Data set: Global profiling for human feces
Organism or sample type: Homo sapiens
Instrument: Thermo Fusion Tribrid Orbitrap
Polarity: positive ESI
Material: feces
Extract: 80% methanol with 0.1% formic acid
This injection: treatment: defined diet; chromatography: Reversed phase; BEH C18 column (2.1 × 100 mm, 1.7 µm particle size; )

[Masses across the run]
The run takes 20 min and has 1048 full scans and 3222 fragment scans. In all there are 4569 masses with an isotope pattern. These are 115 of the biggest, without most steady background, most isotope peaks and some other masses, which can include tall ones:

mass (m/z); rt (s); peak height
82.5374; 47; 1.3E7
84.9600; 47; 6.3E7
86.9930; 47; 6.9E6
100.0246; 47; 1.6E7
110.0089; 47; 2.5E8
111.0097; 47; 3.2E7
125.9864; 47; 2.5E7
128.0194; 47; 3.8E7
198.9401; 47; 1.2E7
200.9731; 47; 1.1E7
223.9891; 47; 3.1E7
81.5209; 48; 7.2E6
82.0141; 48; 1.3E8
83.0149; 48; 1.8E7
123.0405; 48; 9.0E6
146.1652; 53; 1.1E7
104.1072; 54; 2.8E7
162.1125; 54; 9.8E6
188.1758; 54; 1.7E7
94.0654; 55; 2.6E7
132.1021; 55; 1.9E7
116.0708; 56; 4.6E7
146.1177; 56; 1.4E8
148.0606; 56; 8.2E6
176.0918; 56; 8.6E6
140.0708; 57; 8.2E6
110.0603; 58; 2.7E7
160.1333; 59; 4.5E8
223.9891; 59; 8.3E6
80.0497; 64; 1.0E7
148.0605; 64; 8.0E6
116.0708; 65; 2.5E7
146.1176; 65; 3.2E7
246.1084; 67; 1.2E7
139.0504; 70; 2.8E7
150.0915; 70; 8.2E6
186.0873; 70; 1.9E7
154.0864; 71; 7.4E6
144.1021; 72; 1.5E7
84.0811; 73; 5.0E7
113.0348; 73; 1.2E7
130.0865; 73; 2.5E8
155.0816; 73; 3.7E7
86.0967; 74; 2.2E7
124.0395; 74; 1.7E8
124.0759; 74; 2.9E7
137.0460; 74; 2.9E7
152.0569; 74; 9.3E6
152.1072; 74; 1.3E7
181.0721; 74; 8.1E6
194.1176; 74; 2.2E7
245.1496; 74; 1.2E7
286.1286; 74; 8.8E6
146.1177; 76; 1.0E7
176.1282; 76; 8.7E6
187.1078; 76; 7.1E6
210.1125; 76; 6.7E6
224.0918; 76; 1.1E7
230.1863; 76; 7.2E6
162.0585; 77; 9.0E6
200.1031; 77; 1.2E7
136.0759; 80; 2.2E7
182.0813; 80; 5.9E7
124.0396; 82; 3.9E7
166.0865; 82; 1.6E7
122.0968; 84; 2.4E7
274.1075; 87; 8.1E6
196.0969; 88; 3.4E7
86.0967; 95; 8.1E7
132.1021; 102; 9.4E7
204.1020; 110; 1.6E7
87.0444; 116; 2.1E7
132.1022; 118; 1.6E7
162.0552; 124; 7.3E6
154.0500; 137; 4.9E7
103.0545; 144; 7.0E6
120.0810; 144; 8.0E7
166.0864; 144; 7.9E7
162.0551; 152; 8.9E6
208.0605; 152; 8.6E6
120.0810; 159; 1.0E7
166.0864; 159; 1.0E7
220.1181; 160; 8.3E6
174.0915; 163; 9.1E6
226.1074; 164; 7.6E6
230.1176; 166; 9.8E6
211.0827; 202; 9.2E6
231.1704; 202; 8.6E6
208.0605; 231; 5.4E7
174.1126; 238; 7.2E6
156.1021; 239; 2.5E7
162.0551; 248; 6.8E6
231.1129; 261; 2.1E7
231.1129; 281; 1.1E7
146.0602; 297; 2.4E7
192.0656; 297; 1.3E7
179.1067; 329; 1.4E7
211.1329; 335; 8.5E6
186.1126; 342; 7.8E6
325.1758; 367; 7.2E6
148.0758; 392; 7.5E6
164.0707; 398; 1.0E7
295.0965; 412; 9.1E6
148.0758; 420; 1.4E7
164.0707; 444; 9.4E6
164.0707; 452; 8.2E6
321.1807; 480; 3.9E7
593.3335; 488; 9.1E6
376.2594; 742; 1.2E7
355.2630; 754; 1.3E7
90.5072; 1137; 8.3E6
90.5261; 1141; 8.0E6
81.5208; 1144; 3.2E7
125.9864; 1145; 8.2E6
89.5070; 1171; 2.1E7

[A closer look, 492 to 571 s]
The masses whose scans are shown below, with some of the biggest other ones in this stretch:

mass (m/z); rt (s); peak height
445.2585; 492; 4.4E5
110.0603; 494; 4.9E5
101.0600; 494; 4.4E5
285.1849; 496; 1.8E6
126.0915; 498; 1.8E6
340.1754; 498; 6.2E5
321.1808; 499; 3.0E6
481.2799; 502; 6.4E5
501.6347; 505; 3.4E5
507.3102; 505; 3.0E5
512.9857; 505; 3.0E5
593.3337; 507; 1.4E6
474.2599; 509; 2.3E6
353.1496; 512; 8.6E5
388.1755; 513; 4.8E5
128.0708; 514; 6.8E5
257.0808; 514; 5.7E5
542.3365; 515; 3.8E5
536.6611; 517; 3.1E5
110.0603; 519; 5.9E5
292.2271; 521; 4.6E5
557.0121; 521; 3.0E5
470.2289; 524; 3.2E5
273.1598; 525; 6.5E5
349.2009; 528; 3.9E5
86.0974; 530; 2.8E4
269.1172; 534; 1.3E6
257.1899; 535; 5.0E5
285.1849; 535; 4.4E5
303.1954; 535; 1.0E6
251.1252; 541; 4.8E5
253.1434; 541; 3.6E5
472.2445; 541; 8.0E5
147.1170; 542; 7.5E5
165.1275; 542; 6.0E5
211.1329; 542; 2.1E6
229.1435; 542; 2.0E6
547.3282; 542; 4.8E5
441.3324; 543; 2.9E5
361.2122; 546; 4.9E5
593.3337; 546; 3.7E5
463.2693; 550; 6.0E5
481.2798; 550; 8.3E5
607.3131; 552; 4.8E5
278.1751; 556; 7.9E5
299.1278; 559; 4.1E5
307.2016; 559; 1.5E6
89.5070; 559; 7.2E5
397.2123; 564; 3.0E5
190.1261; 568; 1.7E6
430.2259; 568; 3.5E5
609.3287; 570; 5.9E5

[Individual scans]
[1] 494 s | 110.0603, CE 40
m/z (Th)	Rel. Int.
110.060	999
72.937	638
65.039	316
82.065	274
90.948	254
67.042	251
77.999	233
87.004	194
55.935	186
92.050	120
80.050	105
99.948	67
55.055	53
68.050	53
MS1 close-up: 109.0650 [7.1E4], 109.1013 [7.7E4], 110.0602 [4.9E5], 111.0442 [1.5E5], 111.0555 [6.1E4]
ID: Tentative composition C6H8NO+.

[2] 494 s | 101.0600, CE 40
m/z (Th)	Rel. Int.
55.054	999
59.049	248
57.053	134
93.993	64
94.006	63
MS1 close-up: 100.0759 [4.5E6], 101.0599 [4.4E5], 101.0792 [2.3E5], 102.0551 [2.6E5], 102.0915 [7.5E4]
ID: Ion C5H9O2+, likely [M+H]+ of C5H8O2; structure open. Estimated probability 0.82.
Annotated peaks:
  59.049: C3H7O+ loss of C2H2O
  55.054: C4H7+ loss of CH2O2
Ranked candidates for C5H8O2 [M+H]+:
  0.34 Acetylacetone, CC(=O)CC(C)=O
  0.06 CCC(=O)C(C)=O
  0.04 Tiglic acid, CC=C(C)C(=O)O
  0.04 3,3-Dimethylacrylic acid, CC(C)=CC(=O)O
  0.03 4,4-dimethyloxetan-2-one, CC1(C)CC(=O)O1
  0.49 not listed

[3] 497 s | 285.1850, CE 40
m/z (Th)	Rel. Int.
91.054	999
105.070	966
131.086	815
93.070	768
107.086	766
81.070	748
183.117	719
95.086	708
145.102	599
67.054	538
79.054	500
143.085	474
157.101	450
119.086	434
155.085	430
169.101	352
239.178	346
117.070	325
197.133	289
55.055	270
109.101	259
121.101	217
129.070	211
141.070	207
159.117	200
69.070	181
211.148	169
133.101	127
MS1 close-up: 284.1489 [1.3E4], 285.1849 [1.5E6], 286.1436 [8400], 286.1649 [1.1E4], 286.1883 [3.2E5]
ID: Composition C19H25O2+; not identified further. Estimated probability 1.00.
Annotated peaks:
  211.148: C16H19+ loss of C3H6O2
  197.133: C15H17+ loss of C4H8O2
  183.117: C14H15+ loss of C5H10O2
  169.101: C13H13+ loss of C6H12O2
  159.117: C12H15+ loss of C7H10O2
  157.101: C12H13+ loss of C7H12O2
  155.085: C12H11+ loss of C7H14O2
  145.102: C11H13+ loss of C8H12O2
  143.085: C11H11+ loss of C8H14O2
  141.070: C11H9+ loss of C8H16O2
  133.101: C10H13+ loss of C9H12O2
  131.086: C10H11+ loss of C9H14O2
  129.070: C10H9+ loss of C9H16O2
  121.101: C9H13+ loss of C10H12O2
  119.086: C9H11+ loss of C10H14O2
  117.070: C9H9+ loss of C10H16O2
  109.101: C8H13+ loss of C11H12O2
  107.086: C8H11+ loss of C11H14O2
  105.070: C8H9+ loss of C11H16O2
  95.086: C7H11+ loss of C12H14O2
  93.070: C7H9+ loss of C12H16O2
  91.054: C7H7+ loss of C12H18O2
  81.070: C6H9+
  79.054: C6H7+
  69.070: C5H9+
  67.054: C5H7+
  55.055: C4H7+

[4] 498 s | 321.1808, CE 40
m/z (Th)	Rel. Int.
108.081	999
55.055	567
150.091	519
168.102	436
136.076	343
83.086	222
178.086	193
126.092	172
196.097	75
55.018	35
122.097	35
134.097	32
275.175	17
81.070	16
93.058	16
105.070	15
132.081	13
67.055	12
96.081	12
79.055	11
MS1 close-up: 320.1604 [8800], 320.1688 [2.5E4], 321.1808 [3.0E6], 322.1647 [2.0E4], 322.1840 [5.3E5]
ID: Ion C17H25N2O4+, likely [M+H]+ of C17H24N2O4; structure open. Estimated probability 0.88.
Annotated peaks:
  196.097: C10H14NO3+ loss of C7H11NO
  178.086: C10H12NO2+ loss of C7H13NO2
  168.102: C9H14NO2+ loss of C8H11NO2
  150.091: C9H12NO+ loss of C8H13NO3
  136.076: C8H10NO+ loss of C9H15NO3
  126.092: C7H12NO+ loss of C10H13NO3
  108.081: C7H10N+
  83.086: C6H11+
  55.055: C4H7+

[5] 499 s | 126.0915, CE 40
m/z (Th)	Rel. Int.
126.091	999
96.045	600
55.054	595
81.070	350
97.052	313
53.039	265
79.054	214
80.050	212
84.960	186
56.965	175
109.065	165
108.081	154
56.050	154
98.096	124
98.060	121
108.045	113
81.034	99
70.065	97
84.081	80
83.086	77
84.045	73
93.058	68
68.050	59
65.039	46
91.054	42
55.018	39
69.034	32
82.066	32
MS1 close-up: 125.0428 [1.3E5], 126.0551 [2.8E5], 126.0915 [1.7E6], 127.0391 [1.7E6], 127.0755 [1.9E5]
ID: Composition C7H12NO+; not identified further. Estimated probability 1.00.
Annotated peaks:
  126.091: C7H12NO+ (precursor)
  109.065: C7H9O+ loss of NH3
  108.081: C7H10N+ loss of H2O
  98.096: C6H12N+ loss of CO
  98.060: C5H8NO+ loss of C2H4
  96.045: C5H6NO+ loss of C2H6
  93.058: C6H7N+•
  91.054: C7H7+ loss of H2O + NH3
  84.081: C5H10N+ loss of C2H2O
  84.045: C4H6NO+ loss of C3H6
  83.086: C6H11+ loss of HNCO
  82.066: C5H8N+ loss of C2H4O
  81.070: C6H9+ loss of CH3NO
  81.034: C5H5O+ loss of C2H7N
  80.050: C5H6N+ loss of C2H6O
  79.054: C6H7+ loss of CH5NO
  70.065: C4H8N+ loss of C3H4O
  69.034: C4H5O+ loss of C3H7N
  68.050: C4H6N+ loss of C3H6O
  65.039: C5H5+ loss of C2H7NO
  56.050: C3H6N+ loss of C4H6O
  55.054: C4H7+ loss of C3H5NO
  55.018: C3H3O+ loss of C4H9N
  53.039: C4H5+ loss of C3H7NO

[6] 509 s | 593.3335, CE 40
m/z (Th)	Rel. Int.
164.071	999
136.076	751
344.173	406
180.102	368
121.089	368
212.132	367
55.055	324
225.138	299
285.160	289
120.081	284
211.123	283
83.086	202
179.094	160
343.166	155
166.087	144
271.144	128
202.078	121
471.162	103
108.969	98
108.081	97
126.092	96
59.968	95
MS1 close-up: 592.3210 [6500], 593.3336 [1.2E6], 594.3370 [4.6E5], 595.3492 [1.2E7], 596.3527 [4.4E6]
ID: Tentative composition C33H45N4O6+. This spectrum alone may not be enough to confirm it. Estimated probability 0.66.
Annotated peaks:
  344.173: C19H24N2O4+•
  343.166: C19H23N2O4+
  285.160: C17H21N2O2+
  271.144: C16H19N2O2+
  225.138: C15H17N2+
  212.132: C14H16N2+•
  211.123: C14H15N2+
  202.078: C16H10+•
  180.102: C10H14NO2+
  179.094: C10H13NO2+•
  166.087: C9H12NO2+
  164.071: C9H10NO2+
  136.076: C8H10NO+
  126.092: C7H12NO+
  121.089: C8H11N+•
  120.081: C8H10N+
  108.081: C7H10N+
  83.086: C6H11+
  55.055: C4H7+
Ranked candidates for C33H44N4O6 [M+H]+:
  0.32 Urobilinogen, CCC1=C(C)C(Cc2[nH]c(Cc3[nH]c(CC4NC(=O)C(C)=C4CC)c(C)c3CCC(=O)O)c(CCC(=O)O)c2C)NC1=O
  0.06 CCC=C(C)C(Cc1[nH]c(C=C2N=C(CC3NC(=O)C(C)=C3CC)C(C)=C2CCC(=O)O)c(CCC(=O)O)c1C)NC=O
  0.62 not listed

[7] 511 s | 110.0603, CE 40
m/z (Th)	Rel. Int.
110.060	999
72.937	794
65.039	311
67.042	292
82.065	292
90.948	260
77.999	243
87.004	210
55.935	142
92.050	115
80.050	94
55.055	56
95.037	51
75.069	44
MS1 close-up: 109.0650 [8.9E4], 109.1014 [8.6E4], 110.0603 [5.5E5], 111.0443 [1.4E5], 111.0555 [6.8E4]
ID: Tentative composition C6H8NO+.

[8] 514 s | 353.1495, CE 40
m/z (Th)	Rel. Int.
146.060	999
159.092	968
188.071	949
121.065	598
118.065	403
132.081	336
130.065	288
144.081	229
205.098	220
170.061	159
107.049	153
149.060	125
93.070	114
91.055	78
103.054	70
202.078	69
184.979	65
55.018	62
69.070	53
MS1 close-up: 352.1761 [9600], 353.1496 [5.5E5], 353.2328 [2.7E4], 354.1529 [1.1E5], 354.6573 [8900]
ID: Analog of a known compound (O=C(CCc1ccccc1)NC(Cc1c[nH]c2ccccc12)C(=O)O); mass difference +15.9949, +O. 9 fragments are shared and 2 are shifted. Formula C20H20N2O4, [M+H]+. Likely change: an extra oxygen (hydroxylated or oxidized form). The link is tentative.
Annotated peaks:
  205.098: C11H13N2O2+ loss of C9H8O2
  188.071: C11H10NO2+ loss of C9H11NO2
  170.061: C11H8NO+ loss of C9H13NO3
  159.092: C10H11N2+ loss of C10H10O4
  149.060: C9H9O2+
  146.060: C9H8NO+
  144.081: C10H10N+
  132.081: C9H10N+
  130.065: C9H8N+
  121.065: C8H9O+
  118.065: C8H8N+
  107.049: C7H7O+
  103.054: C8H7+
  91.055: C7H7+

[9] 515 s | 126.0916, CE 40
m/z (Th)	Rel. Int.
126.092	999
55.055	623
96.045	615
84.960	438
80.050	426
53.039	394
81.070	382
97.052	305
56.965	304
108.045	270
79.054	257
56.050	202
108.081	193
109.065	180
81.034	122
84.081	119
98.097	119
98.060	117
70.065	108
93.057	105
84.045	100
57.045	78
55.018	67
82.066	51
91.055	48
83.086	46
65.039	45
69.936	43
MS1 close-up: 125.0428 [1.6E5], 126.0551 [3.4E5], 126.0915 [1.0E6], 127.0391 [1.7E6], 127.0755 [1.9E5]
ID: Ion C7H12NO+, likely [M+H]+ of C7H11NO; structure open. Estimated probability 0.84.
Annotated peaks:
  126.092: C7H12NO+ (precursor)
  109.065: C7H9O+ loss of NH3
  108.081: C7H10N+ loss of H2O
  98.097: C6H12N+ loss of CO
  98.060: C5H8NO+ loss of C2H4
  96.045: C5H6NO+ loss of C2H6
  93.057: C6H7N+•
  91.055: C7H7+ loss of H2O + NH3
  84.081: C5H10N+ loss of C2H2O
  84.045: C4H6NO+ loss of C3H6
  83.086: C6H11+ loss of HNCO
  82.066: C5H8N+ loss of C2H4O
  81.070: C6H9+ loss of CH3NO
  81.034: C5H5O+ loss of C2H7N
  80.050: C5H6N+ loss of C2H6O
  79.054: C6H7+ loss of CH5NO
  70.065: C4H8N+ loss of C3H4O
  65.039: C5H5+ loss of C2H7NO
  56.050: C3H6N+ loss of C4H6O
  55.055: C4H7+ loss of C3H5NO
  55.018: C3H3O+ loss of C4H9N
  53.039: C4H5+ loss of C3H7NO
Ranked candidates for C7H11NO [M+H]+:
  0.40 4-propyl-1,2-dihydropyrrol-5-one, CCCC1=CCNC1=O
  0.04 3-propyl-1,2-dihydropyrrol-5-one, CCCC1=CC(=O)NC1
  0.04 4-ethyl-3,4-dihydro-1H-pyridin-2-one, CCC1C=CNC(=O)C1
  0.04 3-ethyl-3,4-dihydro-1H-pyridin-2-one, CCC1CC=CNC1=O
  0.03 4-ethyl-3-methyl-1,2-dihydropyrrol-5-one, CCC1=C(C)CNC1=O
  0.45 not listed

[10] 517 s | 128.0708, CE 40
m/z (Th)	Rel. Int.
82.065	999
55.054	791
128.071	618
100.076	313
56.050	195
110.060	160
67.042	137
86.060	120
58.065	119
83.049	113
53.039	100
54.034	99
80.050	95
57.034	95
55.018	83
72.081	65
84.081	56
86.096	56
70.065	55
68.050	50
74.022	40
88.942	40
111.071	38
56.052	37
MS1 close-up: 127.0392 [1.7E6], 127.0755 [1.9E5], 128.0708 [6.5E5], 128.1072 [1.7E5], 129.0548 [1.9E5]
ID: Level 3: related to the [M+H-H2O]+ ion of adipic acid, O=C(O)CCCCC(=O)O, with +HN -O (-0.9840 Da). (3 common, 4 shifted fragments) Ion formula C6H10NO2+. The formula is firmer than the structure.
Annotated peaks:
  128.071: C6H10NO2+ (precursor)
  110.060: C6H8NO+ loss of H2O
  100.076: C5H10NO+ loss of CO
  84.081: C5H10N+ loss of CO2
  83.049: C5H7O+ loss of CH3NO
  82.065: C5H8N+ loss of CH2O2
  58.065: C3H8N+ loss of C3H2O2
  55.054: C4H7+ loss of C2H3NO2
  53.039: C4H5+ loss of C2H5NO2

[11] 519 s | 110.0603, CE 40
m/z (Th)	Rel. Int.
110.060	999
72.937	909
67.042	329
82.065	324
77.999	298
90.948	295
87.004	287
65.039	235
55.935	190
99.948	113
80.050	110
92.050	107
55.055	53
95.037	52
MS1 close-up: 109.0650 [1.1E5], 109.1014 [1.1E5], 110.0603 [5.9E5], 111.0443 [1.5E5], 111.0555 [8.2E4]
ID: Tentative composition C6H8NO+.

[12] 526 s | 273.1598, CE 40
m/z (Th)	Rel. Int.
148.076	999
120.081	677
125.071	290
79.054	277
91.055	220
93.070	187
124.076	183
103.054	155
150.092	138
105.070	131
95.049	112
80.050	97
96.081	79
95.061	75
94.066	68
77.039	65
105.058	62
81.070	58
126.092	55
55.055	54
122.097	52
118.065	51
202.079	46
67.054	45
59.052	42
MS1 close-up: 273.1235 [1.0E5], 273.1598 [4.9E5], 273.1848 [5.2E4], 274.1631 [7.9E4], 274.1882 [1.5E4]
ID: Tentative composition C16H21N2O2+. Estimated probability 0.79.
Annotated peaks:
  150.092: C9H12NO+ loss of C7H9NO
  148.076: C9H10NO+ loss of C7H11NO
  126.092: C7H12NO+ loss of C9H9NO
  125.071: C6H9N2O+ loss of C10H12O
  124.076: C7H10NO+ loss of C9H11NO
  122.097: C8H12N+ loss of C8H9NO2
  120.081: C8H10N+ loss of C8H11NO2
  118.065: C8H8N+ loss of C8H13NO2
  105.070: C8H9+ loss of C8H12N2O2
  103.054: C8H7+ loss of C8H14N2O2
  96.081: C6H10N+ loss of C10H11NO2
  95.061: C5H7N2+ loss of C11H14O2
  95.049: C6H7O+ loss of C10H14N2O
  94.066: C6H8N+ loss of C10H13NO2
  93.070: C7H9+ loss of C9H12N2O2
  91.055: C7H7+ loss of C9H14N2O2
  81.070: C6H9+ loss of C10H12N2O2
  80.050: C5H6N+ loss of C11H15NO2
  79.054: C6H7+ loss of C10H14N2O2
  77.039: C6H5+ loss of C10H16N2O2
  67.054: C5H7+
  55.055: C4H7+

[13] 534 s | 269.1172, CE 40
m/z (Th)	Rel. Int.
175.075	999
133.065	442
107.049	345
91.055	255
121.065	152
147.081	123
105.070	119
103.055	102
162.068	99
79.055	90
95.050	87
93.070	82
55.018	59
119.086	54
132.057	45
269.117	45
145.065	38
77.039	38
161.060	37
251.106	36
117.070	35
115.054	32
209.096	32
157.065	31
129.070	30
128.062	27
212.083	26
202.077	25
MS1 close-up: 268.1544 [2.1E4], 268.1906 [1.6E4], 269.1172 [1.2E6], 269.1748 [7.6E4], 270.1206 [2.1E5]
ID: Level 3: related to the [M+H]+ ion of 3-[4-methoxy-3-(phenoxymethyl)phenyl]prop-2-enoic acid, COc1ccc(C=CC(=O)O)cc1COc1ccccc1, with -O (-15.9949 Da). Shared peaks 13, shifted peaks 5. Ion C17H17O3+, neutral C17H16O3. Treat the relationship as a lead only.
Annotated peaks:
  269.117: C17H17O3+ (precursor)
  175.075: C11H11O2+ loss of C6H6O
  161.060: C10H9O2+ loss of C7H8O
  157.065: C11H9O+ loss of C6H8O2
  147.081: C10H11O+ loss of C7H6O2
  145.065: C10H9O+ loss of C7H8O2
  133.065: C9H9O+ loss of C8H8O2
  129.070: C10H9+ loss of C7H8O3
  121.065: C8H9O+ loss of C9H8O2
  119.086: C9H11+ loss of C8H6O3
  117.070: C9H9+ loss of C8H8O3
  115.054: C9H7+ loss of C8H10O3
  107.049: C7H7O+ loss of C10H10O2
  105.070: C8H9+ loss of C9H8O3
  103.055: C8H7+ loss of C9H10O3
  95.050: C6H7O+ loss of C11H10O2
  93.070: C7H9+ loss of C10H8O3
  91.055: C7H7+ loss of C10H10O3
  79.055: C6H7+ loss of C11H10O3
  55.018: C3H3O+

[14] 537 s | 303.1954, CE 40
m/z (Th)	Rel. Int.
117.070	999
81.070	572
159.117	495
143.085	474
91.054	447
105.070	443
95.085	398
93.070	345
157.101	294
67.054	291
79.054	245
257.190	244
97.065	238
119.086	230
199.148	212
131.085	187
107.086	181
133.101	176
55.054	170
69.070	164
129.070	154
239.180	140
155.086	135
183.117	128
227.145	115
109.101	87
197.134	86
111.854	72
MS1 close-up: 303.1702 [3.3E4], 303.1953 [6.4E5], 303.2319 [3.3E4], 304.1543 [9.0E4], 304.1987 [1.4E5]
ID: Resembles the [M+H]+ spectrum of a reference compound (CC1=CC(=O)C(=O)C(C)CC(CO)C(C)CC2C=C(C)C2CC1, m/z 319.2268); the precursor differs by -CH4. (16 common, 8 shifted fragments) Formula C19H26O3, [M+H]+. Treat the relationship as a lead only.
Annotated peaks:
  199.148: C15H19+ loss of C4H8O3
  197.134: C15H17+ loss of C4H10O3
  183.117: C14H15+ loss of C5H12O3
  159.117: C12H15+ loss of C7H12O3
  157.101: C12H13+ loss of C7H14O3
  155.086: C12H11+ loss of C7H16O3
  143.085: C11H11+ loss of C8H16O3
  133.101: C10H13+ loss of C9H14O3
  131.085: C10H11+ loss of C9H16O3
  129.070: C10H9+ loss of C9H18O3
  119.086: C9H11+ loss of C10H16O3
  117.070: C9H9+ loss of C10H18O3
  109.101: C8H13+ loss of C11H14O3
  107.086: C8H11+ loss of C11H16O3
  105.070: C8H9+ loss of C11H18O3
  97.065: C6H9O+
  95.085: C7H11+
  93.070: C7H9+
  91.054: C7H7+
  81.070: C6H9+
  79.054: C6H7+
  69.070: C5H9+
  67.054: C5H7+
  55.054: C4H7+

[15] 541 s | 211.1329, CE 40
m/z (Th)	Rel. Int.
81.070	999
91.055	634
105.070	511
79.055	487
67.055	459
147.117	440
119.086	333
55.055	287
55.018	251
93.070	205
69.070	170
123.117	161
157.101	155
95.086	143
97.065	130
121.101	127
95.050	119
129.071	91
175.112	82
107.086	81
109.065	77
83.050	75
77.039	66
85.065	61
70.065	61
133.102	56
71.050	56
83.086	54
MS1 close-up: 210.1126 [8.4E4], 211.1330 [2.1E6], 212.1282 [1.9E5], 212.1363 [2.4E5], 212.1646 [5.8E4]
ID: Ion C12H19O3+, likely [M+H]+ of C12H18O3; structure open. Estimated probability 0.75.
Annotated peaks:
  175.112: C12H15O+ loss of 2 H2O
  157.101: C12H13+ loss of 3 H2O
  147.117: C11H15+ loss of CH2O2 + H2O
  133.102: C10H13+ loss of C2H6O3
  129.071: C10H9+
  123.117: C9H15+ loss of C3H4O3
  121.101: C9H13+ loss of C3H6O3
  119.086: C9H11+ loss of C3H8O3
  109.065: C7H9O+ loss of C5H10O2
  107.086: C8H11+ loss of C4H8O3
  105.070: C8H9+ loss of C4H10O3
  97.065: C6H9O+ loss of C6H10O2
  95.086: C7H11+ loss of C5H8O3
  95.050: C6H7O+ loss of C6H12O2
  93.070: C7H9+ loss of C5H10O3
  91.055: C7H7+ loss of C5H12O3
  85.065: C5H9O+ loss of C7H10O2
  83.086: C6H11+ loss of C6H8O3
  83.050: C5H7O+ loss of C7H12O2
  81.070: C6H9+ loss of C6H10O3
  79.055: C6H7+ loss of C6H12O3
  77.039: C6H5+ loss of C6H14O3
  71.050: C4H7O+ loss of C8H12O2
  69.070: C5H9+ loss of C7H10O3
  67.055: C5H7+ loss of C7H12O3
  55.055: C4H7+ loss of C8H12O3
  55.018: C3H3O+ loss of C9H16O2
Ranked candidates for C12H18O3 [M+H]+:
  0.30 Jasmonic acid, CCC=CCC1C(=O)CCC1CC(=O)O
  0.06 CCCCC=CC1CC2OC(=O)CC2O1
  0.64 not listed

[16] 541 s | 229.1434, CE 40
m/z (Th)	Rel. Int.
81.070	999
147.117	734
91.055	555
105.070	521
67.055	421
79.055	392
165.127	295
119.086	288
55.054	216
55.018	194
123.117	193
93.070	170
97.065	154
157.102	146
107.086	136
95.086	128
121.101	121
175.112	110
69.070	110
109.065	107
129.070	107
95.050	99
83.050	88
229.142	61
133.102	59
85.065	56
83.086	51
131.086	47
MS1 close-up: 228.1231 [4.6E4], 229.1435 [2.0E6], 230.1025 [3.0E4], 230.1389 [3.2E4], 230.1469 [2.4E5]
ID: Lipid FA 12:2;O2 (C12H20O4, [M+H]+), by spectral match. The places of the oxygens and of any double bond are not determined.
Annotated peaks:
  229.142: C12H21O4+ (precursor)
  175.112: C12H15O+ loss of 3 H2O
  165.127: C11H17O+ loss of CH2O2 + H2O
  157.102: C12H13+
  147.117: C11H15+
  133.102: C10H13+
  131.086: C10H11+
  129.070: C10H9+
  123.117: C9H15+ loss of C3H6O4
  121.101: C9H13+ loss of C3H8O4
  119.086: C9H11+
  109.065: C7H9O+ loss of C5H12O3
  107.086: C8H11+ loss of C4H10O4
  105.070: C8H9+
  97.065: C6H9O+ loss of C6H12O3
  95.086: C7H11+ loss of C5H10O4
  95.050: C6H7O+ loss of C6H14O3
  93.070: C7H9+ loss of C5H12O4
  91.055: C7H7+
  85.065: C5H9O+ loss of C7H12O3
  83.086: C6H11+ loss of C6H10O4
  83.050: C5H7O+ loss of C7H14O3
  81.070: C6H9+ loss of C6H12O4
  79.055: C6H7+ loss of C6H14O4
  69.070: C5H9+ loss of C7H12O4
  67.055: C5H7+ loss of C7H14O4
  55.054: C4H7+ loss of C8H14O4
  55.018: C3H3O+ loss of C9H18O3

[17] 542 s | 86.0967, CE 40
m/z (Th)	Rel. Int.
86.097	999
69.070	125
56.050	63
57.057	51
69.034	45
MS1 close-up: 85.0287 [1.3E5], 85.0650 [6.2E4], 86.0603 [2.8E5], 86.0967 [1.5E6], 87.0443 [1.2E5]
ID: Tentative composition C5H12N+. Estimated probability 0.88.
Annotated peaks:
  86.097: C5H12N+ (precursor)
  69.070: C5H9+ loss of NH3
  56.050: C3H6N+ loss of C2H6
Ranked candidates for C5H11N [M+H]+:
  0.13 pent-1-en-2-amine, C=C(N)CCC
  0.09 Piperidine, C1CCNCC1
  0.08 3-methylbutan-2-imine, CC(=N)C(C)C
  0.06 3-methylbut-1-en-1-amine, CC(C)C=CN
  0.03 Cyclopentylamine, NC1CCCC1
  0.61 not listed

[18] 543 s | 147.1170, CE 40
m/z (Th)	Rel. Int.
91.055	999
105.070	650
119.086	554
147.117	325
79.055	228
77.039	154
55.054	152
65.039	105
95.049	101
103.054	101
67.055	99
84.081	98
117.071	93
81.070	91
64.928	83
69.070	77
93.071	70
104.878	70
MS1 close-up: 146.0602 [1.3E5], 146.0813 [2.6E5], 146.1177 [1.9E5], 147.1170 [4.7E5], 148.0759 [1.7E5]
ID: Elutes with scan 16, which has this ion among its fragments, so it may be a piece formed before the scan. From this scan alone: Composition C11H15+; not identified further. May be an in-source fragment. Estimated probability 1.00.
Annotated peaks:
  147.117: C11H15+ (precursor)
  119.086: C9H11+ loss of C2H4
  117.071: C9H9+ loss of C2H6
  105.070: C8H9+ loss of C3H6
  103.054: C8H7+ loss of C3H8
  93.071: C7H9+ loss of C4H6
  91.055: C7H7+ loss of C4H8
  81.070: C6H9+ loss of C5H6
  79.055: C6H7+ loss of C5H8
  77.039: C6H5+ loss of C5H10
  69.070: C5H9+ loss of C6H6
  67.055: C5H7+ loss of C6H8
  65.039: C5H5+ loss of C6H10
  55.054: C4H7+ loss of C7H8

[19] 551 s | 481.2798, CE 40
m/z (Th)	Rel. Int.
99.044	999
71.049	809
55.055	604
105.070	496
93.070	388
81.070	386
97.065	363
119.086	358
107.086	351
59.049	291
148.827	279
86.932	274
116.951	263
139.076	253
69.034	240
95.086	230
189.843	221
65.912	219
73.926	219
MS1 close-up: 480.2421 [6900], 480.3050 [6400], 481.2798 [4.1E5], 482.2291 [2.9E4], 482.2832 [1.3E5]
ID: Formula candidates: C26H41O8+, score 0.65. The first would be C26H40O8 as [M+H]+. If C26H41O8+: fragment formulas: 139.076 C8H11O2+, 119.086 C9H11+, 107.086 C8H11+, 105.070 C8H9+, 99.044 C5H7O2+, 97.065 C6H9O+, 95.086 C7H11+, 93.070 C7H9+, 81.070 C6H9+, 71.049 C4H7O+, 69.034 C4H5O+, 59.049 C3H7O+, 55.055 C4H7+.

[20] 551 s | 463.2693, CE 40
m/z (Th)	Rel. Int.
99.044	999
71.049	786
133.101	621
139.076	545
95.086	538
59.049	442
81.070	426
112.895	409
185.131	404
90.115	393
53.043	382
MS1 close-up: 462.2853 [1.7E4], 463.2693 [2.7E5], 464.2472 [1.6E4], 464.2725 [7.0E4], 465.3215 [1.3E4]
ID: Tentative composition C26H39O7+. Estimated probability 0.50.
Annotated peaks:
  139.076: C8H11O2+
  133.101: C10H13+
  99.044: C5H7O2+
  95.086: C7H11+
  81.070: C6H9+
  71.049: C4H7O+
  59.049: C3H7O+

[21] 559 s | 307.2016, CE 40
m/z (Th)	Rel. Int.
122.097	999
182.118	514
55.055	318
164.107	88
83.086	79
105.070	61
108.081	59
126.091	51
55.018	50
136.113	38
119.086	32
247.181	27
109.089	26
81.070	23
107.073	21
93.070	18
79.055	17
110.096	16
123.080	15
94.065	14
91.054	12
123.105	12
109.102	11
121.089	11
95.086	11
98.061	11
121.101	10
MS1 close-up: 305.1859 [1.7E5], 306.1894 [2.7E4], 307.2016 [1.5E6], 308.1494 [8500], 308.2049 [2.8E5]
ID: Tentative composition C17H27N2O3+. Estimated probability 0.51.
Annotated peaks:
  182.118: C10H16NO2+ loss of C7H11NO
  164.107: C10H14NO+ loss of C7H13NO2
  126.091: C7H12NO+ loss of C10H15NO2
  122.097: C8H12N+ loss of C9H15NO3
  108.081: C7H10N+ loss of C10H17NO3
  105.070: C8H9+
  83.086: C6H11+
  55.055: C4H7+
  55.018: C3H3O+

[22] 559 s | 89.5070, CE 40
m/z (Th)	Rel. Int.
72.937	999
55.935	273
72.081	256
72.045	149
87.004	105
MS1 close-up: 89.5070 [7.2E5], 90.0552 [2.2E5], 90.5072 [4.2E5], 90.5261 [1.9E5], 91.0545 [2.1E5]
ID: Not annotated.

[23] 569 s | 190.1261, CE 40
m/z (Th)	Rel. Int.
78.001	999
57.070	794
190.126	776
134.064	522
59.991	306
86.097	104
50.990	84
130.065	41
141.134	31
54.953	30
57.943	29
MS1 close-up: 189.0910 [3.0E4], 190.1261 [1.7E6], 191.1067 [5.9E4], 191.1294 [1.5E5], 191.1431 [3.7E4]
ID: Ion C9H20NOS+, likely [M+H]+ of C9H19NOS; structure open. Estimated probability 0.84.
Annotated peaks:
  190.126: C9H20NOS+ (precursor)
  134.064: C5H12NOS+ loss of C4H8
  86.097: C5H12N+ loss of C4H8OS
  78.001: CH4NOS+ loss of C8H16
  59.991: CH2NS+ loss of C8H18O
  57.070: C4H9+ loss of C5H11NOS
  50.990: H3OS+ loss of C9H17N

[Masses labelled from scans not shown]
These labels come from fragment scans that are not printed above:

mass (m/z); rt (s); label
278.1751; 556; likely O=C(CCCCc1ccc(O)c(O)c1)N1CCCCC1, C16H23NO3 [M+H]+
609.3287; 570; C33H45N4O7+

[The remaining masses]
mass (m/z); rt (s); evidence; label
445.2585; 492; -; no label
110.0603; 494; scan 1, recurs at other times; tentatively C6H8NO+ (perhaps background, or a peak's tail)
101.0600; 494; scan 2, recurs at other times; probably C5H8O2 [M+H]+ (perhaps background, or a peak's tail)
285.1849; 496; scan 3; C19H25O2+
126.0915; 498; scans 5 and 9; probably C7H11NO [M+H]+
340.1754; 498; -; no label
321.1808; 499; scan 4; probably C17H24N2O4 [M+H]+
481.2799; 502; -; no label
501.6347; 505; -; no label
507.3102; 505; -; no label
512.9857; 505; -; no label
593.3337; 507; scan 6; tentatively C33H45N4O6+
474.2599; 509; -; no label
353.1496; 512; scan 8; probably C20H20N2O4 [M+H]+
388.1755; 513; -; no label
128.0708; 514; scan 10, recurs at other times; C6H10NO2+ (perhaps background, or a peak's tail)
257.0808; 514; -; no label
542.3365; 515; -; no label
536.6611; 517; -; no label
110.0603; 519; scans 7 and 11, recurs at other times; tentatively C6H8NO+ (perhaps background, or a peak's tail)
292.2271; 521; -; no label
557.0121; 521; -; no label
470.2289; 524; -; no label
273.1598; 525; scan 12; tentatively C16H21N2O2+
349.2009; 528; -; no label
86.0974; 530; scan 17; tentatively C5H12N+
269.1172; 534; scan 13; probably C17H16O3 [M+H]+
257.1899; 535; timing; probably an in-source fragment of the molecule that gives 303.1954 (C19H26O3)
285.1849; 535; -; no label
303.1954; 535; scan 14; probably C19H26O3 [M+H]+
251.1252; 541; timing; probably [M+Na]+ of the molecule that gives 229.1435 (putatively FA 12:2;O2)
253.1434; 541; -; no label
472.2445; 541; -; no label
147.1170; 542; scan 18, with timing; C11H15+, probably an in-source fragment of the molecule that gives 229.1435 (putatively FA 12:2;O2)
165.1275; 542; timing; probably an in-source fragment of the molecule that gives 229.1435 (putatively FA 12:2;O2)
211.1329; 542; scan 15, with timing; probably [M+H-H2O]+ of the molecule that gives 229.1435 (putatively FA 12:2;O2)
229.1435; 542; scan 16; putatively FA 12:2;O2, C12H20O4 [M+H]+
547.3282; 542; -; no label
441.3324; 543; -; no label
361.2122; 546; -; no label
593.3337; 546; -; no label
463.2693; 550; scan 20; tentatively C26H39O7+
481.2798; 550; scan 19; no label
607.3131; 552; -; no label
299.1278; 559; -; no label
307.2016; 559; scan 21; tentatively C17H27N2O3+
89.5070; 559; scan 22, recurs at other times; no label (perhaps background, or a peak's tail)
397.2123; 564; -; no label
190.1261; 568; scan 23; probably C9H19NOS [M+H]+
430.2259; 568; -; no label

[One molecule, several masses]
- At 535 s, 2 masses probably come from one molecule, C19H26O3: 303.1954 [M+H]+ and 257.1899 fragment.
- At 542 s, 5 masses probably come from one molecule, putatively FA 12:2;O2 (C12H20O4): 229.1435 [M+H]+, 251.1252 [M+Na]+, 211.1329 [M+H-H2O]+, 147.1170 fragment and 165.1275 fragment.